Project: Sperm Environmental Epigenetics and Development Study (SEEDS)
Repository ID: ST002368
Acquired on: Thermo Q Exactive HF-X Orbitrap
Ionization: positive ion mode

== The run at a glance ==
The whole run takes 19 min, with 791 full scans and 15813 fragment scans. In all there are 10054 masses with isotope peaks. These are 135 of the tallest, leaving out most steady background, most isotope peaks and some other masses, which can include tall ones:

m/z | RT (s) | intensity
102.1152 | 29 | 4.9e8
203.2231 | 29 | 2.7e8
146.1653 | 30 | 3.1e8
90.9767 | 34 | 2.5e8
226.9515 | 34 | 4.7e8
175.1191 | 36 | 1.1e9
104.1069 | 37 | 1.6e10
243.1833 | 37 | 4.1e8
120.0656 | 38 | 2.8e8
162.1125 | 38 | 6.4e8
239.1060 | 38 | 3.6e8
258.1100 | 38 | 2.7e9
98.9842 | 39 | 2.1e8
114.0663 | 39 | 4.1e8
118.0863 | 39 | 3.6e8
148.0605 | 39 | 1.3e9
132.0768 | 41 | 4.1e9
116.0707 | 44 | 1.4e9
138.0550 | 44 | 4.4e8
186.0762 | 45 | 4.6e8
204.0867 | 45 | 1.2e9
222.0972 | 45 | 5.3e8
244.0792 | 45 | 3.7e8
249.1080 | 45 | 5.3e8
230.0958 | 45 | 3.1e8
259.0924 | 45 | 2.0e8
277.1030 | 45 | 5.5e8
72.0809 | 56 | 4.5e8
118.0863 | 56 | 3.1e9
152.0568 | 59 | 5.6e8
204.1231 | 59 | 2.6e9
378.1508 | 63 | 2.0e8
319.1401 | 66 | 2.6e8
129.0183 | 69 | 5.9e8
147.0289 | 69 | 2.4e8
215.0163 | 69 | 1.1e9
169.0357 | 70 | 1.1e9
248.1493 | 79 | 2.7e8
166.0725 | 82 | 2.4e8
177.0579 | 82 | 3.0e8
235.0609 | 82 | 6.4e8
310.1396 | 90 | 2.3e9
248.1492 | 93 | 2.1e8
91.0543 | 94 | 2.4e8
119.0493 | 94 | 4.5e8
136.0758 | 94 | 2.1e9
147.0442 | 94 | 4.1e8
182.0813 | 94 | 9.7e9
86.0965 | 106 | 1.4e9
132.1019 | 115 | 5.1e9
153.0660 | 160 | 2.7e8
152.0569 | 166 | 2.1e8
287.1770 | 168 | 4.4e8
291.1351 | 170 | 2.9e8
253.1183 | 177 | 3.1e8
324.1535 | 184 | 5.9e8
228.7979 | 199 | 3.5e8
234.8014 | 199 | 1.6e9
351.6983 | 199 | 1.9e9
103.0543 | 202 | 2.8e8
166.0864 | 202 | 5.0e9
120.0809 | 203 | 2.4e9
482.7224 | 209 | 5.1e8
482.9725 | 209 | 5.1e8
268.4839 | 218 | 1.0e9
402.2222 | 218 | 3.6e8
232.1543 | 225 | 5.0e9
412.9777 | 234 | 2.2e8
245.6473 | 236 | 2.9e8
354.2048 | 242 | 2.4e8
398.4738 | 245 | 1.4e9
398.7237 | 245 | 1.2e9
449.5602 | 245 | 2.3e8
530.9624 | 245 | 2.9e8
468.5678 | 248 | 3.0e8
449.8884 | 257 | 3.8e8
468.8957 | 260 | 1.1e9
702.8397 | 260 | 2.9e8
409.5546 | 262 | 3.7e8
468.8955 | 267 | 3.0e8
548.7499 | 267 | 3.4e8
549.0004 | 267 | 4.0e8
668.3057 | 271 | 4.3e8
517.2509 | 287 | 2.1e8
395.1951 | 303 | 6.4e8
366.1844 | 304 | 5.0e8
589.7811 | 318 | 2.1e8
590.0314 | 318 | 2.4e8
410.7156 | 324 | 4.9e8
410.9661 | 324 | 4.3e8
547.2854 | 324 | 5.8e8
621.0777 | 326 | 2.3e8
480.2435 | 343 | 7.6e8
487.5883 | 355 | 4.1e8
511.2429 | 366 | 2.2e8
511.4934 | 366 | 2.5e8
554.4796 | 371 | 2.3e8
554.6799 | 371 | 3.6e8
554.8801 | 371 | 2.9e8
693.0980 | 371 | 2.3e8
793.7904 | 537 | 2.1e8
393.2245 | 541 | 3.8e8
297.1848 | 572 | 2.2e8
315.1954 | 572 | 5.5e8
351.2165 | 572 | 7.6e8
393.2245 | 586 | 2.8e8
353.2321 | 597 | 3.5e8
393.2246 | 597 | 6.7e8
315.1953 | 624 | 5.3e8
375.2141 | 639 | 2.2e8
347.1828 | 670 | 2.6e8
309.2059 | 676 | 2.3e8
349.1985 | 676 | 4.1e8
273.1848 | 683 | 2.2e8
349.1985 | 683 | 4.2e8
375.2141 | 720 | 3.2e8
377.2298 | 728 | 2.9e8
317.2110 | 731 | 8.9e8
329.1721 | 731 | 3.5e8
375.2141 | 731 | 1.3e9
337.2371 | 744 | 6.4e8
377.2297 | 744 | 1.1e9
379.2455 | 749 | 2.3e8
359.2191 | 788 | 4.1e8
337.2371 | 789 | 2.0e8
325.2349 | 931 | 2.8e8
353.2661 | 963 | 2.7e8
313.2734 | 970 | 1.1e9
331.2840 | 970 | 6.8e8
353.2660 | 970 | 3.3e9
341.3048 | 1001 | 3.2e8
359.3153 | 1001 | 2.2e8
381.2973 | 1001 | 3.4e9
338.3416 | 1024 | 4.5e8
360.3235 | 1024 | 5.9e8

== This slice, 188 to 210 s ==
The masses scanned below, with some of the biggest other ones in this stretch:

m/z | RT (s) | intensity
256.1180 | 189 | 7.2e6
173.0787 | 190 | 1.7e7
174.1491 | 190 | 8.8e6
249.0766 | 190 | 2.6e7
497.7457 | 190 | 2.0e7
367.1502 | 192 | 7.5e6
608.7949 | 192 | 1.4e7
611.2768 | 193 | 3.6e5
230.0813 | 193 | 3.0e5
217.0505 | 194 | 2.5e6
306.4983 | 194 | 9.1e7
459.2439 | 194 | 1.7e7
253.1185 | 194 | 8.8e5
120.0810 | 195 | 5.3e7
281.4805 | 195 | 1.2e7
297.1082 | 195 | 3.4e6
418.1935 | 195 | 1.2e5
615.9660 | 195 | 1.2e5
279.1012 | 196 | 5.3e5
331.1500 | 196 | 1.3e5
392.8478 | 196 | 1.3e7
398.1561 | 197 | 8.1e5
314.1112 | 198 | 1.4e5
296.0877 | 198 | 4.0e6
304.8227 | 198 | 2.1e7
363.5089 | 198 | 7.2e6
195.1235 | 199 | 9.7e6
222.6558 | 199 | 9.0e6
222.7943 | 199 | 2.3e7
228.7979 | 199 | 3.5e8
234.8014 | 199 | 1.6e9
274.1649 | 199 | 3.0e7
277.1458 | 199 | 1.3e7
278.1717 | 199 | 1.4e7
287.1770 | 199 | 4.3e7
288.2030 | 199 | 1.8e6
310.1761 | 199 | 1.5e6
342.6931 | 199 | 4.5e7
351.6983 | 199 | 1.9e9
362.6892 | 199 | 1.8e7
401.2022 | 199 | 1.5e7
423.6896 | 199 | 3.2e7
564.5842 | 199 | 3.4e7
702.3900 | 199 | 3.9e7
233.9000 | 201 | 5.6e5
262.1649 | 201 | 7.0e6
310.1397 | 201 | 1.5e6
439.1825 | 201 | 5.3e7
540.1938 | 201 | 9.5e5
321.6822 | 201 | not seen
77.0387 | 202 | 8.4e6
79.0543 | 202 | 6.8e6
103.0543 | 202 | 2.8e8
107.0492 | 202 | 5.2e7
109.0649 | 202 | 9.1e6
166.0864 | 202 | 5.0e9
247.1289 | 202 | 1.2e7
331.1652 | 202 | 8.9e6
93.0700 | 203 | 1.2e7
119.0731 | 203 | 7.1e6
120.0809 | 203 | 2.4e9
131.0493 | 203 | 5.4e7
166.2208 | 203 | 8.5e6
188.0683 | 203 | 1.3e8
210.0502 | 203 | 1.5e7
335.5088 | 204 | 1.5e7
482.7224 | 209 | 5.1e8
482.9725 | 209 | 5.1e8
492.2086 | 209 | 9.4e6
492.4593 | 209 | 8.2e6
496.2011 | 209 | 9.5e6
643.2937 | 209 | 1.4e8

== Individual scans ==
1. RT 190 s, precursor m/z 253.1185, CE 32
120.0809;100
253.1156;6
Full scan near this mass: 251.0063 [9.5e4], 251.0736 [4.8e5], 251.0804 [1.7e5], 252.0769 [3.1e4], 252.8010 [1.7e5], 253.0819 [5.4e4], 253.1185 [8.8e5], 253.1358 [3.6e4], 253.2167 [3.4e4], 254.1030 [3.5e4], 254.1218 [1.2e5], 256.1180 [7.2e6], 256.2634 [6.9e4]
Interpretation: Ion formula C12H17N2O4+; adduct and structure open. Class: Carboxylic acids and derivatives.
Annotated peaks: 120.0809 C8H10N+ (C4H7NO4 lost) | 253.1156 precursor
Ranked candidates for C12H16N2O4 [M+H]+: H-Phe-Ser-OH, NC(Cc1ccccc1)C(=O)NC(CO)C(=O)O, p=0.48 | Ser-phe, NC(CO)C(=O)NC(Cc1ccccc1)C(=O)O, p=0.03 | other, p=0.49

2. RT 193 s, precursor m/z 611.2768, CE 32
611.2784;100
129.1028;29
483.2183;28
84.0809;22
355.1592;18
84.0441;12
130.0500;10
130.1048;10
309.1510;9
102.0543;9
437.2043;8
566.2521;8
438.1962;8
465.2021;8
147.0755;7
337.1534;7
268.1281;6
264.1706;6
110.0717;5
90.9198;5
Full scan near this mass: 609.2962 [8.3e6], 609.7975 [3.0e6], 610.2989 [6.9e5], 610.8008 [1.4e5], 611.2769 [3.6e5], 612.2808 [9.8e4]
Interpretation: Best ion formula, uncertain: C23H40N8NaO10+.
Annotated peaks: 84.0441 C4H6NO+ | 84.0809 C5H10N+ | 102.0543 C4H8NO2+ | 110.0717 C5H8N3+ | 129.1028 C6H13N2O+ | 130.0500 C5H8NO3+ | 264.1706 C14H22N3O2+ | 268.1281 C11H15N7Na+ | 309.1510 C9H21N6O6+ | 337.1534 C18H22N2NaO3+ | 465.2021 C13H30N8NaO9+ (C10H10O lost) | 483.2183 C18H32N6NaO8+ (C5H8N2O2 lost) | 611.2784 precursor

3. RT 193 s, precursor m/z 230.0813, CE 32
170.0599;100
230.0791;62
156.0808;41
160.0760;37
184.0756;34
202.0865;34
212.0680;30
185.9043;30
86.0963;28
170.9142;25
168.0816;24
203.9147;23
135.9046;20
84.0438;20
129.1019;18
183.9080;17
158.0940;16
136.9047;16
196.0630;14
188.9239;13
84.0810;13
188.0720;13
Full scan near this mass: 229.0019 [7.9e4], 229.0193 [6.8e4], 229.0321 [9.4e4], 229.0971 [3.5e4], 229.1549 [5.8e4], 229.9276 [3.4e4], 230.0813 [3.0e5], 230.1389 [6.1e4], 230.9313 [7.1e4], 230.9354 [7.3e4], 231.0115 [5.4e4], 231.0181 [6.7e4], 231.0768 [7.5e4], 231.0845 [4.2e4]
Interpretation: Neutral losses: CO to 202.0865, CH2O2 to 184.0756, C2H4O2 to 170.0599, C2H2O3 to 156.0808. Formula candidates: C13H12NO3+, score 0.93. The first would be C13H11NO3 as [M+H]+. Assuming C13H12NO3+: peaks explained: 202.0865 C12H12NO2+, 184.0756 C12H10NO+, 170.0599 C11H8NO+, 168.0816 C12H10N+, 160.0760 C10H10NO+, 156.0808 C11H10N+, 84.0438 C4H6NO+.

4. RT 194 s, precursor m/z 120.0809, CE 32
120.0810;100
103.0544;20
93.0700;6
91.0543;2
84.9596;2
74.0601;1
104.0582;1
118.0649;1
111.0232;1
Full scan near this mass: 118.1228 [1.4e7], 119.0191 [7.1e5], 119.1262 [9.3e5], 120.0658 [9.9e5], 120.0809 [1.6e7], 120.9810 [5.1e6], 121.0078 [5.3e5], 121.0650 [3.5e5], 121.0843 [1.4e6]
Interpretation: Ion formula C8H10N+; adduct and structure open. Possibly formed in the source.
Annotated peaks: 91.0543 C7H7+ (CH3N lost) | 93.0700 C7H9+ (HCN lost) | 103.0544 C8H7+ (NH3 lost) | 120.0810 precursor

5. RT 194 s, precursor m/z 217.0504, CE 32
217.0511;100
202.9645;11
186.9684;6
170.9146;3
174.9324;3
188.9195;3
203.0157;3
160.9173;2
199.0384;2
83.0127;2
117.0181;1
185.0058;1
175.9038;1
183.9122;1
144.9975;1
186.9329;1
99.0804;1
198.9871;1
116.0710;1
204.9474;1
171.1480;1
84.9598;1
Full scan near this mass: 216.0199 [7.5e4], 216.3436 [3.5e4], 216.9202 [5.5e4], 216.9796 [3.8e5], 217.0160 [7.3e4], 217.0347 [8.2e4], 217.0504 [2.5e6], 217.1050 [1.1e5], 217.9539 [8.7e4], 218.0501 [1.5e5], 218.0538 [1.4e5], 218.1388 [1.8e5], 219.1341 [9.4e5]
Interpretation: Low-mass fragments fit 83.0127 C4H3O2+.

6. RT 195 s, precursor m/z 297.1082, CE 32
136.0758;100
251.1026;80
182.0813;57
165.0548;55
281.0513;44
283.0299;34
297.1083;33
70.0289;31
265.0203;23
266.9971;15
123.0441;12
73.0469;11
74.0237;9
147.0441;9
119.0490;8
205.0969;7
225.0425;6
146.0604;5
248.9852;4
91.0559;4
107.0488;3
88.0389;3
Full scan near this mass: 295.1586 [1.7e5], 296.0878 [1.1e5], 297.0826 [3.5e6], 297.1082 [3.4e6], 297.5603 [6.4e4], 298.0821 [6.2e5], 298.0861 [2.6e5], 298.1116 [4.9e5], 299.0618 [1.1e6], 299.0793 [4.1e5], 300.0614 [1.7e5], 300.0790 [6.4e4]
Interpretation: Tentatively NC(CC(=O)NC(Cc1ccc(O)cc1)C(=O)O)C(=O)O (C13H16N2O6, [M+H]+). The spectrum may be mixed.
Annotated peaks: 70.0289 C3H4NO+ | 74.0237 C2H4NO2+ | 119.0490 C8H7O+ (C5H10N2O5 lost) | 123.0441 C7H7O2+ (C6H10N2O4 lost) | 136.0758 C8H10NO+ (C5H7NO5 lost) | 146.0604 C9H8NO+ (C4H9NO5 lost) | 147.0441 C9H7O2+ (C4H10N2O4 lost) | 165.0548 C9H9O3+ (C4H8N2O3 lost) | 182.0813 C9H12NO3+ (C4H5NO3 lost) | 205.0969 C11H13N2O2+ (C2H4O4 lost) | 251.1026 C12H15N2O4+ (CH2O2 lost) | 297.1083 precursor
Ranked candidates for C13H16N2O6 [M+H]+: NC(CC(=O)NC(Cc1ccc(O)cc1)C(=O)O)C(=O)O, p=0.59 | Aspartyltyrosine, NC(CC(=O)O)C(=O)NC(Cc1ccc(O)cc1)C(=O)O, p=0.09 | other, p=0.32

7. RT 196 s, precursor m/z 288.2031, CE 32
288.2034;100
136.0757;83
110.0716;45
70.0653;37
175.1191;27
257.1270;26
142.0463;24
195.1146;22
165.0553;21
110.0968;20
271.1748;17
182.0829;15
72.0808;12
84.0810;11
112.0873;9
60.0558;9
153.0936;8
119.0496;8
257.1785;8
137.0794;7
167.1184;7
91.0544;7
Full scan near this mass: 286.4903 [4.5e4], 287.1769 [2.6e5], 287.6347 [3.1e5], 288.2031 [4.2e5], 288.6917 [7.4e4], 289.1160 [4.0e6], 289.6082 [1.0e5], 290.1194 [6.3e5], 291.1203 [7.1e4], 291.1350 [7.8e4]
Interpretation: Ion C12H26N5O3+, likely [M+H]+ of C12H25N5O3; structure open.
Annotated peaks: 70.0653 C4H8N+ | 72.0808 C4H10N+ | 84.0810 C5H10N+ | 91.0544 C7H7+ | 110.0716 C5H8N3+ (C7H18N2O3 lost) | 110.0968 C7H12N+ (C5H14N4O3 lost) | 112.0873 C5H10N3+ (C7H16N2O3 lost) | 119.0496 C8H7O+ | 136.0757 C8H10NO+ | 167.1184 C9H15N2O+ (C3H11N3O2 lost) | 175.1191 C6H15N4O2+ (C6H11NO lost) | 288.2034 precursor

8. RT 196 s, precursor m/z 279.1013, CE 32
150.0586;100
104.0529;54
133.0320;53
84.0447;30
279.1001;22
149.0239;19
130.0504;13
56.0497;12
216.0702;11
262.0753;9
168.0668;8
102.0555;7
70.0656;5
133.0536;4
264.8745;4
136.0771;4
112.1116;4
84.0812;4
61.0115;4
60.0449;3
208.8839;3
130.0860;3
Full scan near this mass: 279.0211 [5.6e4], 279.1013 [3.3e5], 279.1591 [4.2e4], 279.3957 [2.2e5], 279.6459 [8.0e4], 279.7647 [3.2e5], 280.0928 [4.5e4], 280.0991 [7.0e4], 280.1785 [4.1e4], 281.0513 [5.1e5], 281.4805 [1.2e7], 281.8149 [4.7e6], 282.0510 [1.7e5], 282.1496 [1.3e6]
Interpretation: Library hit: gamma-Glutamylmethionine; C10H18N2O5S; [M+H]+; CSCCC(N=C(O)CCC(N)C(=O)O)C(=O)O.
Annotated peaks: 56.0497 C3H6N+ | 61.0115 C2H5S+ | 84.0447 C4H6NO+ (C6H13NO4S lost) | 102.0555 C4H8NO2+ from *CCC(N)C(=O)O | 104.0529 C4H10NS+ (C6H9NO5 lost) | 130.0504 C5H8NO3+ (C5H11NO2S lost) | 133.0320 C5H9O2S+ from *C(CCSC)C(=O)O | 150.0586 C5H12NO2S+ (C5H7NO3 lost) | 262.0753 C10H16NO5S+ (NH3 lost) | 279.1001 precursor

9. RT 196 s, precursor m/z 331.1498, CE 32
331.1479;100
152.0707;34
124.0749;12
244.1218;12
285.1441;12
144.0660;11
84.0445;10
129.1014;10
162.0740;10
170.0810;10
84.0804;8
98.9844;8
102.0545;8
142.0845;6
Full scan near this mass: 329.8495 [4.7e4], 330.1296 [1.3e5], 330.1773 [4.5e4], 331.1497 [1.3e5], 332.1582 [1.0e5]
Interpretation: Neutral losses: CH2O2 to 285.1441. Low-mass fragments fit 170.0810 C8H12NO3+, 152.0707 C8H10NO2+, 144.0660 C6H10NO3+, 102.0545 C4H8NO2+, 84.0804 C5H10N+, 84.0445 C4H6NO+.

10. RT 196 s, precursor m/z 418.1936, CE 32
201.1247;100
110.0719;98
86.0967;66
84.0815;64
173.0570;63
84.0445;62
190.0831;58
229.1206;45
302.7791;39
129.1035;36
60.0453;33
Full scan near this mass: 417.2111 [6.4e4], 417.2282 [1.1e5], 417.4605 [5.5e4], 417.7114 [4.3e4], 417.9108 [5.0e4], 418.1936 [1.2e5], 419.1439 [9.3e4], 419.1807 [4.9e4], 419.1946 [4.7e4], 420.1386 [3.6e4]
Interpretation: Ion C16H28N5O8+, likely [M+H]+ of C16H27N5O8; structure open. The spectrum may be mixed.
Annotated peaks: 60.0453 C2H6NO+ | 84.0445 C4H6NO+ | 84.0815 C5H10N+ | 86.0967 C5H12N+ | 110.0719 C5H8N3+ | 190.0831 C6H12N3O4+ | 229.1206 C13H15N3O+•

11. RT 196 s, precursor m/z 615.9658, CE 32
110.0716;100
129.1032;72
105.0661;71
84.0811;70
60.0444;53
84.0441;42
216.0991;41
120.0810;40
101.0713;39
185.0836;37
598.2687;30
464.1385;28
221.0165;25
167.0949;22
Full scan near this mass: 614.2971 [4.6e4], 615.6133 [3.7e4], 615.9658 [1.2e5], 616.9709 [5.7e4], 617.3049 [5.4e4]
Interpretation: Low-mass fragments fit 120.0810 C8H10N+, 110.0716 C5H8N3+, 105.0661 C3H9N2O2+, 101.0713 C4H9N2O+, 84.0811 C5H10N+, 84.0441 C4H6NO+, 60.0444 C2H6NO+.

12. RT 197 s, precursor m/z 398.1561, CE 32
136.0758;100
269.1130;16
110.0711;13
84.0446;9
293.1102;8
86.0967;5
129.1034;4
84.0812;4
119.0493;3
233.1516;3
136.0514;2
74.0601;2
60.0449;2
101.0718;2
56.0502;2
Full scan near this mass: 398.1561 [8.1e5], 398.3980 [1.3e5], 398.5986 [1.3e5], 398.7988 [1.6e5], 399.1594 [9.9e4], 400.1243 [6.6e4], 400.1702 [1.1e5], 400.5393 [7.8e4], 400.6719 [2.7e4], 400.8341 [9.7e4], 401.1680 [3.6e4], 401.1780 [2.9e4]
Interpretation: Ion C17H24N3O8+, likely [M+H]+ of C17H23N3O8; structure open. Class: Carboxylic acids and derivatives.
Annotated peaks: 84.0446 C4H6NO+ | 84.0812 C5H10N+ | 86.0967 C5H12N+ | 110.0711 C5H8N3+ | 129.1034 C6H13N2O+ | 136.0758 C8H10NO+ | 269.1130 C12H17N2O5+ (C5H7NO3 lost)
Ranked candidates for C17H23N3O8 [M+H]+: NC(CCC(=O)NC(Cc1ccc(O)cc1)C(=O)NC(CO)C(=O)O)C(=O)O (in silico), p=0.20 | other, p=0.80

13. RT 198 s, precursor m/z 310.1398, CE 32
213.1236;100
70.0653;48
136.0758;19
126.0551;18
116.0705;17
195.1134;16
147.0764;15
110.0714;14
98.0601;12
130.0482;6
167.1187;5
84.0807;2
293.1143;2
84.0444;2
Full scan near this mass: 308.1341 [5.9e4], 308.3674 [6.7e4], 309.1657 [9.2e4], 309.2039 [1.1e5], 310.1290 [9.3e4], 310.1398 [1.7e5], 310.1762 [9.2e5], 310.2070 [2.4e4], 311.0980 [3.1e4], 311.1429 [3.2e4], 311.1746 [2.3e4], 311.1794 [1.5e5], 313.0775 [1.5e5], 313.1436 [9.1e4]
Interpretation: Ion C14H20N3O5+, likely [M+H]+ of C14H19N3O5; structure open.
Annotated peaks: 70.0653 C4H8N+ | 98.0601 C5H8NO+ | 110.0714 C5H8N3+ | 116.0705 C5H10NO2+ (C9H10N2O3 lost) | 126.0551 C6H8NO2+ (C8H12N2O3 lost) | 136.0758 C8H10NO+ (C6H10N2O4 lost) | 147.0764 C5H11N2O3+ (C9H9NO2 lost) | 167.1187 C9H15N2O+ (C5H5NO4 lost) | 195.1134 C10H15N2O2+ (C4H5NO3 lost) | 213.1236 C10H17N2O3+ (C4H3NO2 lost)
Ranked candidates for C14H19N3O5 [M+H]+: Gln-Tyr, NC(=O)CCC(N)C(=O)NC(Cc1ccc(O)cc1)C(=O)O, p=0.52 | other, p=0.48

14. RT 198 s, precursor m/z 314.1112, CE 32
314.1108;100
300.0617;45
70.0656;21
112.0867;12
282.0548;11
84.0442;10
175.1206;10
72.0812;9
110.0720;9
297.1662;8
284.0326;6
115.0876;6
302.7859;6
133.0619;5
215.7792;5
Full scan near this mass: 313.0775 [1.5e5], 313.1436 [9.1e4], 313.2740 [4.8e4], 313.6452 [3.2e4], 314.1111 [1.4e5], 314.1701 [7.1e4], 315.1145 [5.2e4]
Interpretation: Low-mass fragments fit 112.0867 C5H10N3+, 84.0442 C4H6NO+, 72.0812 C4H10N+, 70.0656 C4H8N+.

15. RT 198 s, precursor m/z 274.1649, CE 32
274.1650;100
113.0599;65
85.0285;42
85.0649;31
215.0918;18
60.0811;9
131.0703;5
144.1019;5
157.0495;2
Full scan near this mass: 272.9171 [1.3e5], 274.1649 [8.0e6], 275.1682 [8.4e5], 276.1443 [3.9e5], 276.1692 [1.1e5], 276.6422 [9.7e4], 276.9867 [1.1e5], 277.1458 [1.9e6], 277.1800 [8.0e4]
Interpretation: Lipid: CAR 6:1;O (C13H23NO5, [M+H]+).
Annotated peaks: 60.0811 C3H10N+ | 85.0285 C4H5O2+ (C9H19NO3 lost) | 85.0649 C5H9O+ (C8H15NO4 lost) | 113.0599 C6H9O2+ (C7H15NO3 lost) | 131.0703 C6H11O3+ (C7H13NO2 lost) | 144.1019 C7H14NO2+ (C6H10O3 lost) | 215.0918 C10H15O5+ (C3H9N lost) | 274.1650 precursor

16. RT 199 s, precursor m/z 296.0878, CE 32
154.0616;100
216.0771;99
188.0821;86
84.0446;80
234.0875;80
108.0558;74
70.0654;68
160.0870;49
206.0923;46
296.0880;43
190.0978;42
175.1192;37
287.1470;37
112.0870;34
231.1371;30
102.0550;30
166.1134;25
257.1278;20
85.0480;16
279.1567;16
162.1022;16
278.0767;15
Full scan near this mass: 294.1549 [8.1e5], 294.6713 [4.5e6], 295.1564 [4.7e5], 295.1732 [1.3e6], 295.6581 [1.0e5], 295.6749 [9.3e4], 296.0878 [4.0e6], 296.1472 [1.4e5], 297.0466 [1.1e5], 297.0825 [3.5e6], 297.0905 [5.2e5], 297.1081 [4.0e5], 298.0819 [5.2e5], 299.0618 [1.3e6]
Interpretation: Ion formula C12H14N3O6+; adduct and structure open.
Annotated peaks: 70.0654 C4H8N+ | 84.0446 C4H6NO+ | 102.0550 C4H8NO2+ (C8H6N2O4 lost) | 108.0558 C5H6N3+ (C7H8O6 lost) | 112.0870 C5H10N3+ (C7H4O6 lost) | 154.0616 C6H8N3O2+ (C6H6O4 lost) | 160.0870 C9H10N3+ (C3H4O6 lost) | 162.1022 C9H12N3+ (C3H2O6 lost) | 188.0821 C10H10N3O+ (C2H4O5 lost) | 190.0978 C10H12N3O+ (C2H2O5 lost) | 206.0923 C10H12N3O2+ (C2H2O4 lost) | 216.0771 C11H10N3O2+ (CH4O4 lost) | 234.0875 C11H12N3O3+ (CH2O3 lost) | 278.0767 C12H12N3O5+ (H2O lost) | 296.0880 precursor

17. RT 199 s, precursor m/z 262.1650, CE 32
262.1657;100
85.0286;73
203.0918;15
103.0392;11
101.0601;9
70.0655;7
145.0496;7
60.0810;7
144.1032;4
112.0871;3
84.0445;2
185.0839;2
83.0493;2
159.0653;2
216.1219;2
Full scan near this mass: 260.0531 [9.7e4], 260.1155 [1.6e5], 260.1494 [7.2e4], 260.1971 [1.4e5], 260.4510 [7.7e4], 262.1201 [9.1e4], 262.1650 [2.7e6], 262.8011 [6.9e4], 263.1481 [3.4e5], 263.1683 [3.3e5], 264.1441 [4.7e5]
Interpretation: acylcarnitine; CAR 5:0;O; C12H23NO5; [M+H]+.
Annotated peaks: 60.0810 C3H10N+ | 70.0655 C4H8N+ (C8H16O5 lost) | 85.0286 C4H5O2+ (C8H19NO3 lost) | 101.0601 C5H9O2+ (C7H15NO3 lost) | 103.0392 C4H7O3+ (C8H17NO2 lost) | 145.0496 C6H9O4+ (C6H15NO lost) | 203.0918 C9H15O5+ (C3H9N lost) | 262.1657 precursor

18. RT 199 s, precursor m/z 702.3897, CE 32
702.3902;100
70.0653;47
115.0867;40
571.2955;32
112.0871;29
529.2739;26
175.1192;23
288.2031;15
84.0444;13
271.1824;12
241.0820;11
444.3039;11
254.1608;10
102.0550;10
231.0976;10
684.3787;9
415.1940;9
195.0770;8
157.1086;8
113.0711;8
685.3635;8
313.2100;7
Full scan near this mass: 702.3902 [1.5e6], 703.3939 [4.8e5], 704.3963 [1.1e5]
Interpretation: Ion C28H52N11O10+, likely [M+H]+ of C28H51N11O10; structure open.
Annotated peaks: 70.0653 C4H8N+ | 84.0444 C4H6NO+ | 102.0550 C4H8NO2+ | 112.0871 C5H10N3+ | 113.0711 C5H9N2O+ | 115.0867 C5H11N2O+ | 157.1086 C6H13N4O+ | 175.1192 C6H15N4O2+ | 195.0770 C9H11N2O3+ | 231.0976 C9H15N2O5+ | 241.0820 C10H13N2O5+ | 288.2031 C12H26N5O3+ | 313.2100 C12H25N8O2+ | 415.1940 C16H27N6O7+ | 529.2739 C21H37N8O8+ (C7H15N3O2 lost) | 571.2955 C22H39N10O8+ (C6H13NO2 lost) | 684.3787 C28H50N11O9+ (H2O lost) | 685.3635 C28H49N10O10+ (NH3 lost) | 702.3902 precursor
Ranked candidates for C28H51N11O10 [M+H]+: CCC(C)C(NC(=O)C(CCCNC(=N)N)NC(=O)C(CCCNC(=N)N)NC(=O)C(CCC(=O)O)NC(=O)C(N)CCC(=O)O)C(=O)O (in silico), p=0.07 | CC(C)CC(NC(=O)C(CCCNC(=N)N)NC(=O)C(CCCNC(=N)N)NC(=O)C(CCC(=O)O)NC(=O)C(N)CCC(=O)O)C(=O)O (in silico), p=0.05 | other, p=0.88

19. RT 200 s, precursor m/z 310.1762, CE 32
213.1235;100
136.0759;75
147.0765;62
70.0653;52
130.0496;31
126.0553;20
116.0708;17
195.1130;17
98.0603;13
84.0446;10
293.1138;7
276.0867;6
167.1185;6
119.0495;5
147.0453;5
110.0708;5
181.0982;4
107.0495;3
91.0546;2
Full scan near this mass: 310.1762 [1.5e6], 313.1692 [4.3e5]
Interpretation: Formula candidates: C15H24N3O4+, score 0.69. The first would be C15H23N3O4 as [M+H]+. Assuming C15H24N3O4+: peaks explained: 213.1235 C10H17N2O3+, 195.1130 C10H15N2O2+, 181.0982 C9H13N2O2+, 167.1185 C9H15N2O+, 147.0765 C5H11N2O3+, 136.0759 C8H10NO+, 130.0496 C5H8NO3+, 126.0553 C6H8NO2+, 119.0495 C8H7O+, 116.0708 C5H10NO2+, 110.0708 C5H8N3+, 98.0603 C5H8NO+, 84.0446 C4H6NO+, 70.0653 C4H8N+.

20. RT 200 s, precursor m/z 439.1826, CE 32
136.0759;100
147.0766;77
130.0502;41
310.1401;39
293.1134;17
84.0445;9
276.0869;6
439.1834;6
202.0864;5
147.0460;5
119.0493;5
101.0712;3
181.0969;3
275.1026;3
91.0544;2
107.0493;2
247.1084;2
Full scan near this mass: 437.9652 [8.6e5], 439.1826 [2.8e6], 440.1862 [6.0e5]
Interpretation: Ion C19H27N4O8+, likely [M+H]+ of C19H26N4O8; structure open. Class: Carboxylic acids and derivatives.
Annotated peaks: 84.0445 C4H6NO+ | 119.0493 C8H7O+ | 130.0502 C5H8NO3+ | 136.0759 C8H10NO+ | 147.0766 C5H11N2O3+ | 202.0864 C12H12NO2+ | 276.0869 C14H14NO5+ (C5H13N3O3 lost) | 293.1134 C14H17N2O5+ (C5H10N2O3 lost) | 310.1401 C14H20N3O5+ (C5H7NO3 lost) | 439.1834 precursor
Ranked candidates for C19H26N4O8 [M+H]+: NC(=O)CCC(NC(=O)C(Cc1ccc(O)cc1)NC(=O)CCC(N)C(=O)O)C(=O)O (in silico), p=0.22 | other, p=0.78

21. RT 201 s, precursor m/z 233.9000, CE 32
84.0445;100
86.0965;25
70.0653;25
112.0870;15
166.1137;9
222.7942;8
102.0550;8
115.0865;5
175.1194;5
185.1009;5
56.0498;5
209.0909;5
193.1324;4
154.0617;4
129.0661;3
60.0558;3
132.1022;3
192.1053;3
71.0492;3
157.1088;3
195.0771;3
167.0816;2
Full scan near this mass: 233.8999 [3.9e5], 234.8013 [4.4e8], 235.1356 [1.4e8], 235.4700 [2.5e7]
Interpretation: No annotation.

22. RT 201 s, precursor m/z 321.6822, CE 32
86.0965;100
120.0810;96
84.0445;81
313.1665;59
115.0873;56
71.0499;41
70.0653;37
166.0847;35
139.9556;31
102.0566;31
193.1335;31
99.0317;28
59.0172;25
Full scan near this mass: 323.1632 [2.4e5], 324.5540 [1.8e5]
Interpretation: Low-mass fragments fit 120.0810 C8H10N+, 86.0965 C5H12N+, 84.0445 C4H6NO+, 70.0653 C4H8N+.

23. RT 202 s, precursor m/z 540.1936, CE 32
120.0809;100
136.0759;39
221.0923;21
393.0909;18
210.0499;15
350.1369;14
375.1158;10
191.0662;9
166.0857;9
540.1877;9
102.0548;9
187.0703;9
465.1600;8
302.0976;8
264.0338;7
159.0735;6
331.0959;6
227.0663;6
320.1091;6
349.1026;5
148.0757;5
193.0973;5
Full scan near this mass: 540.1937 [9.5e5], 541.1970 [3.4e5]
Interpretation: Best ion formula, uncertain: C22H30N5O11+.
Annotated peaks: 102.0548 C4H8NO2+ | 120.0809 C8H10N+ | 136.0759 C8H10NO+ | 148.0757 C9H10NO+ | 166.0857 C9H12NO2+ | 191.0662 C6H11N2O5+ | 193.0973 C10H13N2O2+ | 221.0923 C11H13N2O3+ | 227.0663 C9H11N2O5+ | 302.0976 C11H16N3O7+ | 320.1091 C11H18N3O8+ | 349.1026 C16H17N2O7+ (C6H13N3O4 lost) | 375.1158 C13H19N4O9+ (C9H11NO2 lost) | 393.0909 C15H15N5O8+•

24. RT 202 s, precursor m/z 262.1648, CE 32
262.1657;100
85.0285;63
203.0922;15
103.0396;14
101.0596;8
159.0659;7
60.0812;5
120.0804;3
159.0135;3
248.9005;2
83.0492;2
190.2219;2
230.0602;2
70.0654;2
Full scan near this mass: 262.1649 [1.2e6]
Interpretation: Fragments are those of a acylcarnitine. Mass fits CAR 5:0;O, C12H23NO5, as [M+H]+. The places of the oxygens and of any double bond are not determined.
Annotated peaks: 60.0812 C3H10N+ | 85.0285 C4H5O2+ (C8H19NO3 lost) | 101.0596 C5H9O2+ (C7H15NO3 lost) | 103.0396 C4H7O3+ (C8H17NO2 lost) | 120.0804 C8H10N+ | 159.0659 C7H11O4+ (C5H13NO lost) | 203.0922 C9H15O5+ (C3H9N lost) | 262.1657 precursor

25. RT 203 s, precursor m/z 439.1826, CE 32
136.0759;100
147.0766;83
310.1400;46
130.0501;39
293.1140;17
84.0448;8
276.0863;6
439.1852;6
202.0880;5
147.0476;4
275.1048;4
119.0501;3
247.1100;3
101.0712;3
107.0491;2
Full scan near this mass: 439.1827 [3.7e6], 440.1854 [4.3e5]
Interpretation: Ion C19H27N4O8+, likely [M+H]+ of C19H26N4O8; structure open.
Annotated peaks: 84.0448 C4H6NO+ | 130.0501 C5H8NO3+ | 136.0759 C8H10NO+ | 147.0766 C5H11N2O3+ | 276.0863 C14H14NO5+ (C5H13N3O3 lost) | 293.1140 C14H17N2O5+ (C5H10N2O3 lost) | 310.1400 C14H20N3O5+ (C5H7NO3 lost) | 439.1852 precursor
Ranked candidates for C19H26N4O8 [M+H]+: NC(=O)CCC(NC(=O)C(Cc1ccc(O)cc1)NC(=O)CCC(N)C(=O)O)C(=O)O (in silico), p=0.22 | other, p=0.78

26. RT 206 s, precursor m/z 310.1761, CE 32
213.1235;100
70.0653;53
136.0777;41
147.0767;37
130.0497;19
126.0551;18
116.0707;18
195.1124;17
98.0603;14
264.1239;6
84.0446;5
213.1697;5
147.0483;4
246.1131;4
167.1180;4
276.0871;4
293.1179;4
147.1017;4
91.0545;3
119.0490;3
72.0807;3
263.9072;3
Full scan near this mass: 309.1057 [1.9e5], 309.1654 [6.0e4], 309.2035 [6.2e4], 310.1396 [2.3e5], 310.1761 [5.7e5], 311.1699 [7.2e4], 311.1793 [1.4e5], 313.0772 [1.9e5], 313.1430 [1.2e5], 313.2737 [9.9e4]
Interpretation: Low-mass fragments fit 147.0767 C5H11N2O3+, 130.0497 C5H8NO3+, 126.0551 C6H8NO2+, 116.0707 C5H10NO2+, 98.0603 C5H8NO+, 84.0446 C4H6NO+, 70.0653 C4H8N+.

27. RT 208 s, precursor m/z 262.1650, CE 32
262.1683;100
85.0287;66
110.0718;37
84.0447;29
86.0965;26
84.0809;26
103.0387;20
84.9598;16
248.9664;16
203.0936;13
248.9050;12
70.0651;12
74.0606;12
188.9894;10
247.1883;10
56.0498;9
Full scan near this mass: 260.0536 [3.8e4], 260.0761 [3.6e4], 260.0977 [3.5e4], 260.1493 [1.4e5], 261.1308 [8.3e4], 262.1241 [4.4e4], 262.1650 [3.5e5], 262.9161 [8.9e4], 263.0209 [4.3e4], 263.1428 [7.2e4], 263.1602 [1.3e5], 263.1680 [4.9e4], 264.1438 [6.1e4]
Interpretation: Low-mass fragments fit 110.0718 C5H8N3+, 103.0387 C4H7O3+, 86.0965 C5H12N+, 85.0287 C4H5O2+, 84.0809 C5H10N+, 84.0447 C4H6NO+, 74.0606 C3H8NO+, 70.0651 C4H8N+, 56.0498 C3H6N+.

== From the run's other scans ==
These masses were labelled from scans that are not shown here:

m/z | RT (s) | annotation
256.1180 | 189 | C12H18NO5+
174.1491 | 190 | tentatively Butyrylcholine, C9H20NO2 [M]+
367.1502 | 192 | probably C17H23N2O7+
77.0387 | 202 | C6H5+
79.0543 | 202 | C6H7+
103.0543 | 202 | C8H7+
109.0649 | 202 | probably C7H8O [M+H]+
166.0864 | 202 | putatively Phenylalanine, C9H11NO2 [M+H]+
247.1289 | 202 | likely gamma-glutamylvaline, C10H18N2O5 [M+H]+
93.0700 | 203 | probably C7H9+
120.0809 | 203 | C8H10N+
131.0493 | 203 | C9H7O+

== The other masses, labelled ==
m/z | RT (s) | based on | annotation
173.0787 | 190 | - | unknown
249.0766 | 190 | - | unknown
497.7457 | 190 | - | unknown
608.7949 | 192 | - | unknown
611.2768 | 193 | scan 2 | tentatively C23H40N8NaO10+
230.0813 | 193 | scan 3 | unknown
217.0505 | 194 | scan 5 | unknown
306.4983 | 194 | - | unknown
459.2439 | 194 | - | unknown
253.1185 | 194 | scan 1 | C12H17N2O4+
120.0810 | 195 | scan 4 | C8H10N+
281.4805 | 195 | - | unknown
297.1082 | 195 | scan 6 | tentatively NC(CC(=O)NC(Cc1ccc(O)cc1)C(=O)O)C(=O)O, C13H16N2O6 [M+H]+ (the spectrum may be mixed)
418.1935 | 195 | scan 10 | probably C16H27N5O8 [M+H]+ (the spectrum may be mixed)
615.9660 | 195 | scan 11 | unknown
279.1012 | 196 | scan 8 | putatively gamma-Glutamylmethionine, C10H18N2O5S [M+H]+
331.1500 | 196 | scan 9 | unknown
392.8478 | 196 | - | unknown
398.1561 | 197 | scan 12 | probably C17H23N3O8 [M+H]+
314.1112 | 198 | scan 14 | unknown
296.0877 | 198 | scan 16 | C12H14N3O6+
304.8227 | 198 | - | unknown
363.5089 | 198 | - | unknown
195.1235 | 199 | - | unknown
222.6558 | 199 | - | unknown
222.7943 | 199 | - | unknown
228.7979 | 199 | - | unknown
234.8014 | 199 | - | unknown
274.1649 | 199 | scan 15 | CAR 6:1;O, C13H23NO5 [M+H]+
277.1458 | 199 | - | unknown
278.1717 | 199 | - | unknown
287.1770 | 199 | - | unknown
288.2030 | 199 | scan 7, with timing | C12H26N5O3+, probably an in-source fragment of the molecule that gives 702.3900 (C28H51N11O10)
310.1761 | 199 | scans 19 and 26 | unknown
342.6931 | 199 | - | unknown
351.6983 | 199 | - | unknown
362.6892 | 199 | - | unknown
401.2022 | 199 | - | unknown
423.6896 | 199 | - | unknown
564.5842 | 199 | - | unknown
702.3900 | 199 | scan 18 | probably C28H51N11O10 [M+H]+
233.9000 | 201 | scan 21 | unknown
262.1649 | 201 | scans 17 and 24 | CAR 5:0;O, C12H23NO5 [M+H]+
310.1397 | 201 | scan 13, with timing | C14H20N3O5+, probably an in-source fragment of the molecule that gives 439.1825 (C19H26N4O8)
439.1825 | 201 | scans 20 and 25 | probably C19H26N4O8 [M+H]+
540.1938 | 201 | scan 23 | tentatively C22H30N5O11+
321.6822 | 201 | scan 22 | unknown
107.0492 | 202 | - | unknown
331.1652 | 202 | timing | probably [2M+H]+ of the molecule that gives 166.0864 (putatively Phenylalanine)
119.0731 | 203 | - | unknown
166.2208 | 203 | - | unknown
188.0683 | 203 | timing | probably [M+Na]+ of the molecule that gives 166.0864 (putatively Phenylalanine)
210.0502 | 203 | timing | probably [M+2Na-H]+ of the molecule that gives 166.0864 (putatively Phenylalanine)
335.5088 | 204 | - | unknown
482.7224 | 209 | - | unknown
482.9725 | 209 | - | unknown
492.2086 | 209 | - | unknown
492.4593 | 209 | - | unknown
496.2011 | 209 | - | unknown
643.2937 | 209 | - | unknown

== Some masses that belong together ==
- At 199 s, 2 masses probably come from one molecule, C28H51N11O10: 702.3900 [M+H]+ and 288.2030 fragment.
- At 201 s, 2 masses probably come from one molecule, C19H26N4O8: 439.1825 [M+H]+ and 310.1397 fragment.
- At 202 s, 4 masses probably come from one molecule, putatively Phenylalanine (C9H11NO2): 166.0864 [M+H]+, 188.0683 [M+Na]+, 210.0502 [M+2Na-H]+ and 331.1652 [2M+H]+.